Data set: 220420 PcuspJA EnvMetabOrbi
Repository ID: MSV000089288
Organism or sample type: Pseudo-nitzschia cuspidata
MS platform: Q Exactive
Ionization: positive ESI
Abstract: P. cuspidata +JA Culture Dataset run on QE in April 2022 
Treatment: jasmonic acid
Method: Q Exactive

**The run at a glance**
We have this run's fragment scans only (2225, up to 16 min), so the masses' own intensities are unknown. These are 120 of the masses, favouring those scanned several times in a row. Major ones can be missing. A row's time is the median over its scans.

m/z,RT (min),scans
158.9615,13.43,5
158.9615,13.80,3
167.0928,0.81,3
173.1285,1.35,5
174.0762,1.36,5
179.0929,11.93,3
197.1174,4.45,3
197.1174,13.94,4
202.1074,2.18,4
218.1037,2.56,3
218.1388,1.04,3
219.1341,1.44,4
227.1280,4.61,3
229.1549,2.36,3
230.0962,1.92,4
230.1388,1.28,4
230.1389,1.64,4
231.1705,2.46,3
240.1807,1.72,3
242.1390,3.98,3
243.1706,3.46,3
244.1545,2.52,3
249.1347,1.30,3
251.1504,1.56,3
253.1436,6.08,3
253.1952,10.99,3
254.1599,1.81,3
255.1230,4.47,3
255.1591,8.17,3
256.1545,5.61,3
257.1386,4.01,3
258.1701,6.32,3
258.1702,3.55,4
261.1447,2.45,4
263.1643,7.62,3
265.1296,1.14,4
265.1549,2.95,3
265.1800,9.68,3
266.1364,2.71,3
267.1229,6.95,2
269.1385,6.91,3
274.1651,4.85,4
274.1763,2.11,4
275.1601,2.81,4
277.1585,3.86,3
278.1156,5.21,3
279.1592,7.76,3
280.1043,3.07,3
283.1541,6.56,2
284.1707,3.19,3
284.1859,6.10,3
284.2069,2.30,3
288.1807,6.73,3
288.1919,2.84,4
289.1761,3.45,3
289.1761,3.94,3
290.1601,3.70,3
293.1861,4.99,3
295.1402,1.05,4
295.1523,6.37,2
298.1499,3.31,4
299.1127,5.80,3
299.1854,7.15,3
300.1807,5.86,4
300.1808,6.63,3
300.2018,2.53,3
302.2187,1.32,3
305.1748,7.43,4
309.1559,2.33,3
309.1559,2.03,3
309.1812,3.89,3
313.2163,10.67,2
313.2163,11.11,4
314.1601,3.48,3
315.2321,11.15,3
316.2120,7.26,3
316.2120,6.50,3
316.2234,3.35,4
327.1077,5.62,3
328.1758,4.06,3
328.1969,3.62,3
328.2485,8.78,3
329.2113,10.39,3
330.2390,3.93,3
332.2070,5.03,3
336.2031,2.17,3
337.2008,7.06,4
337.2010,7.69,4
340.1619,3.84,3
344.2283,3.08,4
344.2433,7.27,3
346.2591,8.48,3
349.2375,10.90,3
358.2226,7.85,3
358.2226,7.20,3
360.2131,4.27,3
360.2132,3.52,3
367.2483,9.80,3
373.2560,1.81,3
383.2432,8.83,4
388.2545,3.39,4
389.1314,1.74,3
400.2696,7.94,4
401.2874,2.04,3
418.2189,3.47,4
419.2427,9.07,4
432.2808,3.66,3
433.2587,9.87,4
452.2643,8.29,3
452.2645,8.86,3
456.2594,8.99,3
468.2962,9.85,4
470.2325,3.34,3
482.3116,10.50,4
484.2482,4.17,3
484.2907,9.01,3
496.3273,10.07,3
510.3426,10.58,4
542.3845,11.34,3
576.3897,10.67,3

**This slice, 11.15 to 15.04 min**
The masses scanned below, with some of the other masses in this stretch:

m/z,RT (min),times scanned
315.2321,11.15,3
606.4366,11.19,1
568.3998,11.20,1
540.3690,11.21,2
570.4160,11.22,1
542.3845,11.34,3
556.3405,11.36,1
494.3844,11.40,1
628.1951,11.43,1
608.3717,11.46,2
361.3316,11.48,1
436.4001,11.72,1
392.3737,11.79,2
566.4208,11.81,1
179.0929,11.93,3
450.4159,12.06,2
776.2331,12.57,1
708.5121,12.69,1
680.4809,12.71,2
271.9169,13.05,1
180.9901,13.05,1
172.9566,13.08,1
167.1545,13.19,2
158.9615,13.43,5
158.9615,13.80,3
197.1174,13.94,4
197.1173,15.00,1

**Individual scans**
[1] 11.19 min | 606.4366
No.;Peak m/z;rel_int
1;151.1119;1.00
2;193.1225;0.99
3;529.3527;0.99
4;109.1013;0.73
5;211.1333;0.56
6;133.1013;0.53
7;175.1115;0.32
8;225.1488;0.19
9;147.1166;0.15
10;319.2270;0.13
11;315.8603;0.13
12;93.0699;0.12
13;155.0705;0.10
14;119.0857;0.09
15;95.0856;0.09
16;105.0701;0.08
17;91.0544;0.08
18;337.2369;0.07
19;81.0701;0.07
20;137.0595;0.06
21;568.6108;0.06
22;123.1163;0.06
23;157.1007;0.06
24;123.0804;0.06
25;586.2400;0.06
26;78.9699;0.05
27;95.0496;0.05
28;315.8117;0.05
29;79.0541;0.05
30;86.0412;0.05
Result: Best ion formula, uncertain: C35H60NO7+. Estimated probability 0.54.
Assigned peaks: 79.0541: C6H7+; 81.0701: C6H9+; 91.0544: C7H7+; 93.0699: C7H9+; 95.0496: C6H7O+; 95.0856: C7H11+; 105.0701: C8H9+; 109.1013: C8H13+; 119.0857: C9H11+; 123.1163: C9H15+; 137.0595: C8H9O2+; 147.1166: C11H15+; 151.1119: C10H15O+; 155.0705: C8H11O3+; 157.1007: C12H13+; 175.1115: C12H15O+; 193.1225: C12H17O2+; 211.1333: C12H19O3+; 225.1488: C13H21O3+; 319.2270: C20H31O3+; 337.2369: C20H33O4+; 529.3527: C32H49O6+

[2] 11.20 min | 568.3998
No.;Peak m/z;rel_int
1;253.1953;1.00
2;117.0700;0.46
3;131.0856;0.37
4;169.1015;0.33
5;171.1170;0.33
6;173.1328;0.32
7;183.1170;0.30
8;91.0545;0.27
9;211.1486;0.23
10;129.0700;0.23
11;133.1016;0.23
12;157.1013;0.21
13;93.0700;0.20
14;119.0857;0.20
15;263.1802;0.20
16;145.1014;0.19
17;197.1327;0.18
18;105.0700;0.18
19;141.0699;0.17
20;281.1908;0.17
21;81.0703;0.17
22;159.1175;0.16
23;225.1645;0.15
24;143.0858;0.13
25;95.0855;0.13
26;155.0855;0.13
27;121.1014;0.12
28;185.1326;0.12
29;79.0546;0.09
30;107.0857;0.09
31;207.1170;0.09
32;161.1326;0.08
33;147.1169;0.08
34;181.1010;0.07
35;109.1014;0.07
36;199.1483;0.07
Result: Best ion formula, uncertain: C35H54NO5+. Estimated probability 0.72.
Assigned peaks: 79.0546: C6H7+; 81.0703: C6H9+; 91.0545: C7H7+; 93.0700: C7H9+; 95.0855: C7H11+; 105.0700: C8H9+; 107.0857: C8H11+; 109.1014: C8H13+; 117.0700: C9H9+; 119.0857: C9H11+; 129.0700: C10H9+; 141.0699: C11H9+; 143.0858: C11H11+; 145.1014: C11H13+; 147.1169: C11H15+; 155.0855: C12H11+; 157.1013: C12H13+; 159.1175: C12H15+; 161.1326: C12H17+; 169.1015: C13H13+; 171.1170: C13H15+; 173.1328: C13H17+; 181.1010: C14H13+; 183.1170: C14H15+; 185.1326: C14H17+; 197.1327: C15H17+; 199.1483: C15H19+; 207.1170: C16H15+; 211.1486: C16H19+; 225.1645: C17H21+; 253.1953: C19H25+; 263.1802: C20H23+; 281.1908: C20H25O+

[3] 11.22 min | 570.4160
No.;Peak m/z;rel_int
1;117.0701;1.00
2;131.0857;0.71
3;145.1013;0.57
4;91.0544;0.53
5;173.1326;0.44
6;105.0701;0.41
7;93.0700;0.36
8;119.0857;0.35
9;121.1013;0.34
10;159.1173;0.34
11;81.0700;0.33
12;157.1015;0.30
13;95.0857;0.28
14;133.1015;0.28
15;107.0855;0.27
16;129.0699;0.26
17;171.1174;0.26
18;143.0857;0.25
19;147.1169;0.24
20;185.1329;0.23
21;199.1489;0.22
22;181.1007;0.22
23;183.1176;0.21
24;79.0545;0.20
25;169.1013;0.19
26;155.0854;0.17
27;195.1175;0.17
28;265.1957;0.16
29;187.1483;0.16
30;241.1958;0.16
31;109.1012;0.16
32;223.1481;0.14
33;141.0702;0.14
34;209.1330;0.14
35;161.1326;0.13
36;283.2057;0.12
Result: Best ion formula, uncertain: C35H56NO5+. Estimated probability 0.79.
Assigned peaks: 79.0545: C6H7+; 81.0700: C6H9+; 91.0544: C7H7+; 93.0700: C7H9+; 95.0857: C7H11+; 105.0701: C8H9+; 107.0855: C8H11+; 109.1012: C8H13+; 117.0701: C9H9+; 119.0857: C9H11+; 129.0699: C10H9+; 141.0702: C11H9+; 143.0857: C11H11+; 145.1013: C11H13+; 147.1169: C11H15+; 155.0854: C12H11+; 157.1015: C12H13+; 159.1173: C12H15+; 161.1326: C12H17+; 169.1013: C13H13+; 171.1174: C13H15+; 173.1326: C13H17+; 181.1007: C14H13+; 183.1176: C14H15+; 185.1329: C14H17+; 187.1483: C14H19+; 195.1175: C15H15+; 199.1489: C15H19+; 209.1330: C16H17+; 223.1481: C17H19+; 241.1958: C18H25+; 265.1957: C20H25+; 283.2057: C20H27O+

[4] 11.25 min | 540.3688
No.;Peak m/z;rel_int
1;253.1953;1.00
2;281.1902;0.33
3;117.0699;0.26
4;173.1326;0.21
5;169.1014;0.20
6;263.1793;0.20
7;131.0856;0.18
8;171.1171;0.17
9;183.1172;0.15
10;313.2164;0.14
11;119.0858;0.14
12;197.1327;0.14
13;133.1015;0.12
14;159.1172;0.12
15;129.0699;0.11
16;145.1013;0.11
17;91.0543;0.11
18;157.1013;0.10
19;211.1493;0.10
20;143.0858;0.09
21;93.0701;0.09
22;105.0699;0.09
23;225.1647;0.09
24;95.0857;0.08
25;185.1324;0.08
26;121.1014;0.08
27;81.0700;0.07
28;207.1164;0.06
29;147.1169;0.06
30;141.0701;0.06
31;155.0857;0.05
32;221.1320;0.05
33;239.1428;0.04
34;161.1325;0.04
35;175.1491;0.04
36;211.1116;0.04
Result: Ion C33H50NO5+, likely [M+NH4]+ of C33H46O5; structure open. Estimated probability 0.94.
Assigned peaks: 81.0700: C6H9+; 91.0543: C7H7+; 93.0701: C7H9+; 95.0857: C7H11+; 105.0699: C8H9+; 117.0699: C9H9+; 119.0858: C9H11+; 129.0699: C10H9+; 141.0701: C11H9+; 143.0858: C11H11+; 145.1013: C11H13+; 147.1169: C11H15+; 155.0857: C12H11+; 157.1013: C12H13+; 159.1172: C12H15+; 169.1014: C13H13+; 171.1171: C13H15+; 173.1326: C13H17+; 183.1172: C14H15+; 185.1324: C14H17+; 197.1327: C15H17+; 207.1164: C16H15+; 211.1493: C16H19+; 221.1320: C17H17+; 225.1647: C17H21+; 239.1428: C17H19O+; 253.1953: C19H25+; 263.1793: C20H23+; 281.1902: C20H25O+; 313.2164: C21H29O2+

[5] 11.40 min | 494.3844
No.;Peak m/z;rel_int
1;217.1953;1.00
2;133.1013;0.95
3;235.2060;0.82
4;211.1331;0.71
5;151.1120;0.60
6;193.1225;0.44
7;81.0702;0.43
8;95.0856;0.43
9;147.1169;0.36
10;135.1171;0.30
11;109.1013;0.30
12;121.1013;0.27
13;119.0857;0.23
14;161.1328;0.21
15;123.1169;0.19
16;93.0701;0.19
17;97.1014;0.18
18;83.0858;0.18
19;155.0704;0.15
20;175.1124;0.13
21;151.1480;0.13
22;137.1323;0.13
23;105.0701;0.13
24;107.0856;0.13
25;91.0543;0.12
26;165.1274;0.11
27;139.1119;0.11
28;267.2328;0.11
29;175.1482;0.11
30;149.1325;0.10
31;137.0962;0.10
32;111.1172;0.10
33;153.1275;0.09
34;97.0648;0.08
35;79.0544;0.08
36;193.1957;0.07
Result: Ion formula C29H52NO5+; adduct and structure open. Estimated probability 1.00.
Assigned peaks: 79.0544: C6H7+; 81.0702: C6H9+; 83.0858: C6H11+; 91.0543: C7H7+; 93.0701: C7H9+; 95.0856: C7H11+; 97.0648: C6H9O+; 97.1014: C7H13+; 105.0701: C8H9+; 107.0856: C8H11+; 109.1013: C8H13+; 111.1172: C8H15+; 119.0857: C9H11+; 123.1169: C9H15+; 135.1171: C10H15+; 137.0962: C9H13O+; 137.1323: C10H17+; 139.1119: C9H15O+; 147.1169: C11H15+; 149.1325: C11H17+; 151.1120: C10H15O+; 151.1480: C11H19+; 153.1275: C10H17O+; 155.0704: C8H11O3+; 161.1328: C12H17+; 165.1274: C11H17O+; 175.1124: C12H15O+; 175.1482: C13H19+; 193.1225: C12H17O2+; 193.1957: C14H25+; 211.1331: C12H19O3+; 217.1953: C16H25+; 235.2060: C16H27O+; 267.2328: C17H31O2+

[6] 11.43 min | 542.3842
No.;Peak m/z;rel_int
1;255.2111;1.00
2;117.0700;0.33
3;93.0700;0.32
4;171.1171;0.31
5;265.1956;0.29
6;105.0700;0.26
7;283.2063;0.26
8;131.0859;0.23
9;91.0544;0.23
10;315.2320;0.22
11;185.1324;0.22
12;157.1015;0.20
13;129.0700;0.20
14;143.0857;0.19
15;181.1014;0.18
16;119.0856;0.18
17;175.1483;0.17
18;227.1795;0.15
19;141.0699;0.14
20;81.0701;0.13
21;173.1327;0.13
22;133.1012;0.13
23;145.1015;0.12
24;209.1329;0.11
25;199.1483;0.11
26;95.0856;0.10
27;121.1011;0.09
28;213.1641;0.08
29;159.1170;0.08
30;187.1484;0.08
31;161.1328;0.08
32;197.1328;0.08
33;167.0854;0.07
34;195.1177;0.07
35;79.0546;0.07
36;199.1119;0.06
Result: Ion formula C33H52NO5+; adduct and structure open. Estimated probability 0.96.
Assigned peaks: 79.0546: C6H7+; 81.0701: C6H9+; 91.0544: C7H7+; 93.0700: C7H9+; 95.0856: C7H11+; 105.0700: C8H9+; 117.0700: C9H9+; 119.0856: C9H11+; 129.0700: C10H9+; 141.0699: C11H9+; 143.0857: C11H11+; 145.1015: C11H13+; 157.1015: C12H13+; 159.1170: C12H15+; 161.1328: C12H17+; 167.0854: C13H11+; 171.1171: C13H15+; 173.1327: C13H17+; 175.1483: C13H19+; 181.1014: C14H13+; 185.1324: C14H17+; 187.1484: C14H19+; 195.1177: C15H15+; 197.1328: C15H17+; 199.1119: C14H15O+; 199.1483: C15H19+; 209.1329: C16H17+; 213.1641: C16H21+; 227.1795: C17H23+; 255.2111: C19H27+; 265.1956: C20H25+; 283.2063: C20H27O+; 315.2320: C21H31O2+

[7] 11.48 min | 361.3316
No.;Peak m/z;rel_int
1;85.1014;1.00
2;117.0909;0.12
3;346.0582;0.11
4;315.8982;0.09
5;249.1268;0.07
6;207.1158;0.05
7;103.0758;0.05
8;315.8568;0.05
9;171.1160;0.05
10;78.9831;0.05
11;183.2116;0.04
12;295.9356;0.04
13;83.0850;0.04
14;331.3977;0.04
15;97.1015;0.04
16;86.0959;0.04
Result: Best ion formula, uncertain: C21H45O4+. Another ion of the same compound would help confirm this. Estimated probability 0.72.
Assigned peaks: 83.0850: C6H11+; 85.1014: C6H13+; 97.1015: C7H13+; 103.0758: C5H11O2+; 117.0909: C6H13O2+; 183.2116: C13H27+

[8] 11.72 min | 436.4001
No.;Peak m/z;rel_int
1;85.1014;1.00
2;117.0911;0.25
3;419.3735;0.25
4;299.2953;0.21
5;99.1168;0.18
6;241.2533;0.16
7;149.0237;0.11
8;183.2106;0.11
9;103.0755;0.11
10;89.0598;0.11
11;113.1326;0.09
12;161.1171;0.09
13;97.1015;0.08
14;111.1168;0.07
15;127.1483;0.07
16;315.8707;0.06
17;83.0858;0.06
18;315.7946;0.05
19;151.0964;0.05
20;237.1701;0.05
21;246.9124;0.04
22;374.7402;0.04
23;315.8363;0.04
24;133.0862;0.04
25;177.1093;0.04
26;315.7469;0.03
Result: Ion C24H54NO5+, likely [M+NH4]+ of C24H50O5; structure open. Estimated probability 0.98.
Assigned peaks: 83.0858: C6H11+; 85.1014: C6H13+; 97.1015: C7H13+; 99.1168: C7H15+; 103.0755: C5H11O2+; 111.1168: C8H15+; 113.1326: C8H17+; 117.0911: C6H13O2+; 127.1483: C9H19+; 151.0964: C6H15O4+; 161.1171: C8H17O3+; 183.2106: C13H27+; 237.1701: C11H25O5+; 419.3735: C24H51O5+
Ranked candidates for C24H50O5 [M+NH4]+: CCCCCCCCCCCCCOCC(C)OCC(C)OCC(C)OCCO (in silico): 7%; CCCCCCCCCCCCCOCC(C)OCC(C)OCCOCCOC (in silico): 6%; not listed: 87%

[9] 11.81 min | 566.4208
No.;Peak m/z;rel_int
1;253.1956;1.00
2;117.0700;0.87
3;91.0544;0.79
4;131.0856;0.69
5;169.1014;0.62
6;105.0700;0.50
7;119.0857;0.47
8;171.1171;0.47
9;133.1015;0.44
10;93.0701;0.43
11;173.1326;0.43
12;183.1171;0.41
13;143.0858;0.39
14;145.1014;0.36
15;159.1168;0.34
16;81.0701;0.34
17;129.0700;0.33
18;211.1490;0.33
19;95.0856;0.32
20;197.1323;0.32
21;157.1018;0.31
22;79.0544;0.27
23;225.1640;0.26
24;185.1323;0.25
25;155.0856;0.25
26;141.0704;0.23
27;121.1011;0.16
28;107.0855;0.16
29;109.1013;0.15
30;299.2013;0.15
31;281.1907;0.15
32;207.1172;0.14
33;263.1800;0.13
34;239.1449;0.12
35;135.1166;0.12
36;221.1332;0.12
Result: Ion formula C36H56NO4+; adduct and structure open. Estimated probability 0.96.
Assigned peaks: 79.0544: C6H7+; 81.0701: C6H9+; 91.0544: C7H7+; 93.0701: C7H9+; 95.0856: C7H11+; 105.0700: C8H9+; 107.0855: C8H11+; 109.1013: C8H13+; 117.0700: C9H9+; 119.0857: C9H11+; 129.0700: C10H9+; 135.1166: C10H15+; 141.0704: C11H9+; 143.0858: C11H11+; 145.1014: C11H13+; 155.0856: C12H11+; 157.1018: C12H13+; 159.1168: C12H15+; 169.1014: C13H13+; 171.1171: C13H15+; 173.1326: C13H17+; 183.1171: C14H15+; 185.1323: C14H17+; 197.1323: C15H17+; 207.1172: C16H15+; 211.1490: C16H19+; 221.1332: C17H17+; 225.1640: C17H21+; 253.1956: C19H25+; 263.1800: C20H23+; 281.1907: C20H25O+; 299.2013: C20H27O2+

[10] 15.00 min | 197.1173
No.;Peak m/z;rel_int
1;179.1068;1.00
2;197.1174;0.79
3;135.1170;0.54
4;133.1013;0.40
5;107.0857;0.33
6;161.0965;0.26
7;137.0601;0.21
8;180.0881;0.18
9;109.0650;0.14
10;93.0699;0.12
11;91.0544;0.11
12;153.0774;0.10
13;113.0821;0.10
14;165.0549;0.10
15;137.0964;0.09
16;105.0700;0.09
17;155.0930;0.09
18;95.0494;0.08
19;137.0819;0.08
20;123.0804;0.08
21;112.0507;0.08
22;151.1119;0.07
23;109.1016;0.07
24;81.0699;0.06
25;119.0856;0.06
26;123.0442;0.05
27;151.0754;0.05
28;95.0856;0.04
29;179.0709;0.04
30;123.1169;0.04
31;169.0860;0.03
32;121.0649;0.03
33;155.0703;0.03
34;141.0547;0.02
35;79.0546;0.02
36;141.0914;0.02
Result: Likely Loliolide, CC1(C)CC(O)CC2(C)OC(=O)C=C12 or a close isomer (C11H16O3, [M+H]+). Estimated probability 0.79. Likely class: Benzofurans.
Assigned peaks: 81.0699: C6H9+; 91.0544: C7H7+; 93.0699: C7H9+; 95.0494: C6H7O+; 95.0856: C7H11+; 105.0700: C8H9+; 107.0857: C8H11+; 109.0650: C7H9O+; 109.1016: C8H13+; 119.0856: C9H11+; 123.0442: C7H7O2+; 135.1170: C10H15+; 137.0601: C8H9O2+; 137.0964: C9H13O+; 151.0754: C9H11O2+; 151.1119: C10H15O+; 161.0965: C11H13O+; 179.1068: C11H15O2+; 197.1174: precursor
Ranked candidates for C11H16O3 [M+H]+: Loliolide, CC1(C)CC(O)CC2(C)OC(=O)C=C12: 41%; not listed: 59%

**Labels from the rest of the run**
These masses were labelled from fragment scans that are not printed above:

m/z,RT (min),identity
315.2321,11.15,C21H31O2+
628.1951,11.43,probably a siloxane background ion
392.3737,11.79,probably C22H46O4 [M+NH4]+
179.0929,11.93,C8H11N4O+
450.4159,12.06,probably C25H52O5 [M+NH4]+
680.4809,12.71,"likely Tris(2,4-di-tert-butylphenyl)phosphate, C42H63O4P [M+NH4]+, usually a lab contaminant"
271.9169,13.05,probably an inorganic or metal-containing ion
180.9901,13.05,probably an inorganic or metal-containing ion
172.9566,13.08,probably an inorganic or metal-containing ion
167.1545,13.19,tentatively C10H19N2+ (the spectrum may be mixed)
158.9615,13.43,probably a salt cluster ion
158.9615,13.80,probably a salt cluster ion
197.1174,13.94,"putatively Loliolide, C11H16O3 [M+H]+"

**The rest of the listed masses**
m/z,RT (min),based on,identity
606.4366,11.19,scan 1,tentatively C35H60NO7+
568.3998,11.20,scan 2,tentatively C35H54NO5+
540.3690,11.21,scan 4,probably C33H46O5 [M+NH4]+
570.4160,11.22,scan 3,tentatively C35H56NO5+
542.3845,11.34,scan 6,C33H52NO5+
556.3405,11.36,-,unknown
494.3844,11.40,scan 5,C29H52NO5+
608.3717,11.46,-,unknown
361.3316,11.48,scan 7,tentatively C21H45O4+
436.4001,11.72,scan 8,probably C24H50O5 [M+NH4]+
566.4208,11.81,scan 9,C36H56NO4+
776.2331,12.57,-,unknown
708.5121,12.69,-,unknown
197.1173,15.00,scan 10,"likely Loliolide or an isomer, C11H16O3 [M+H]+"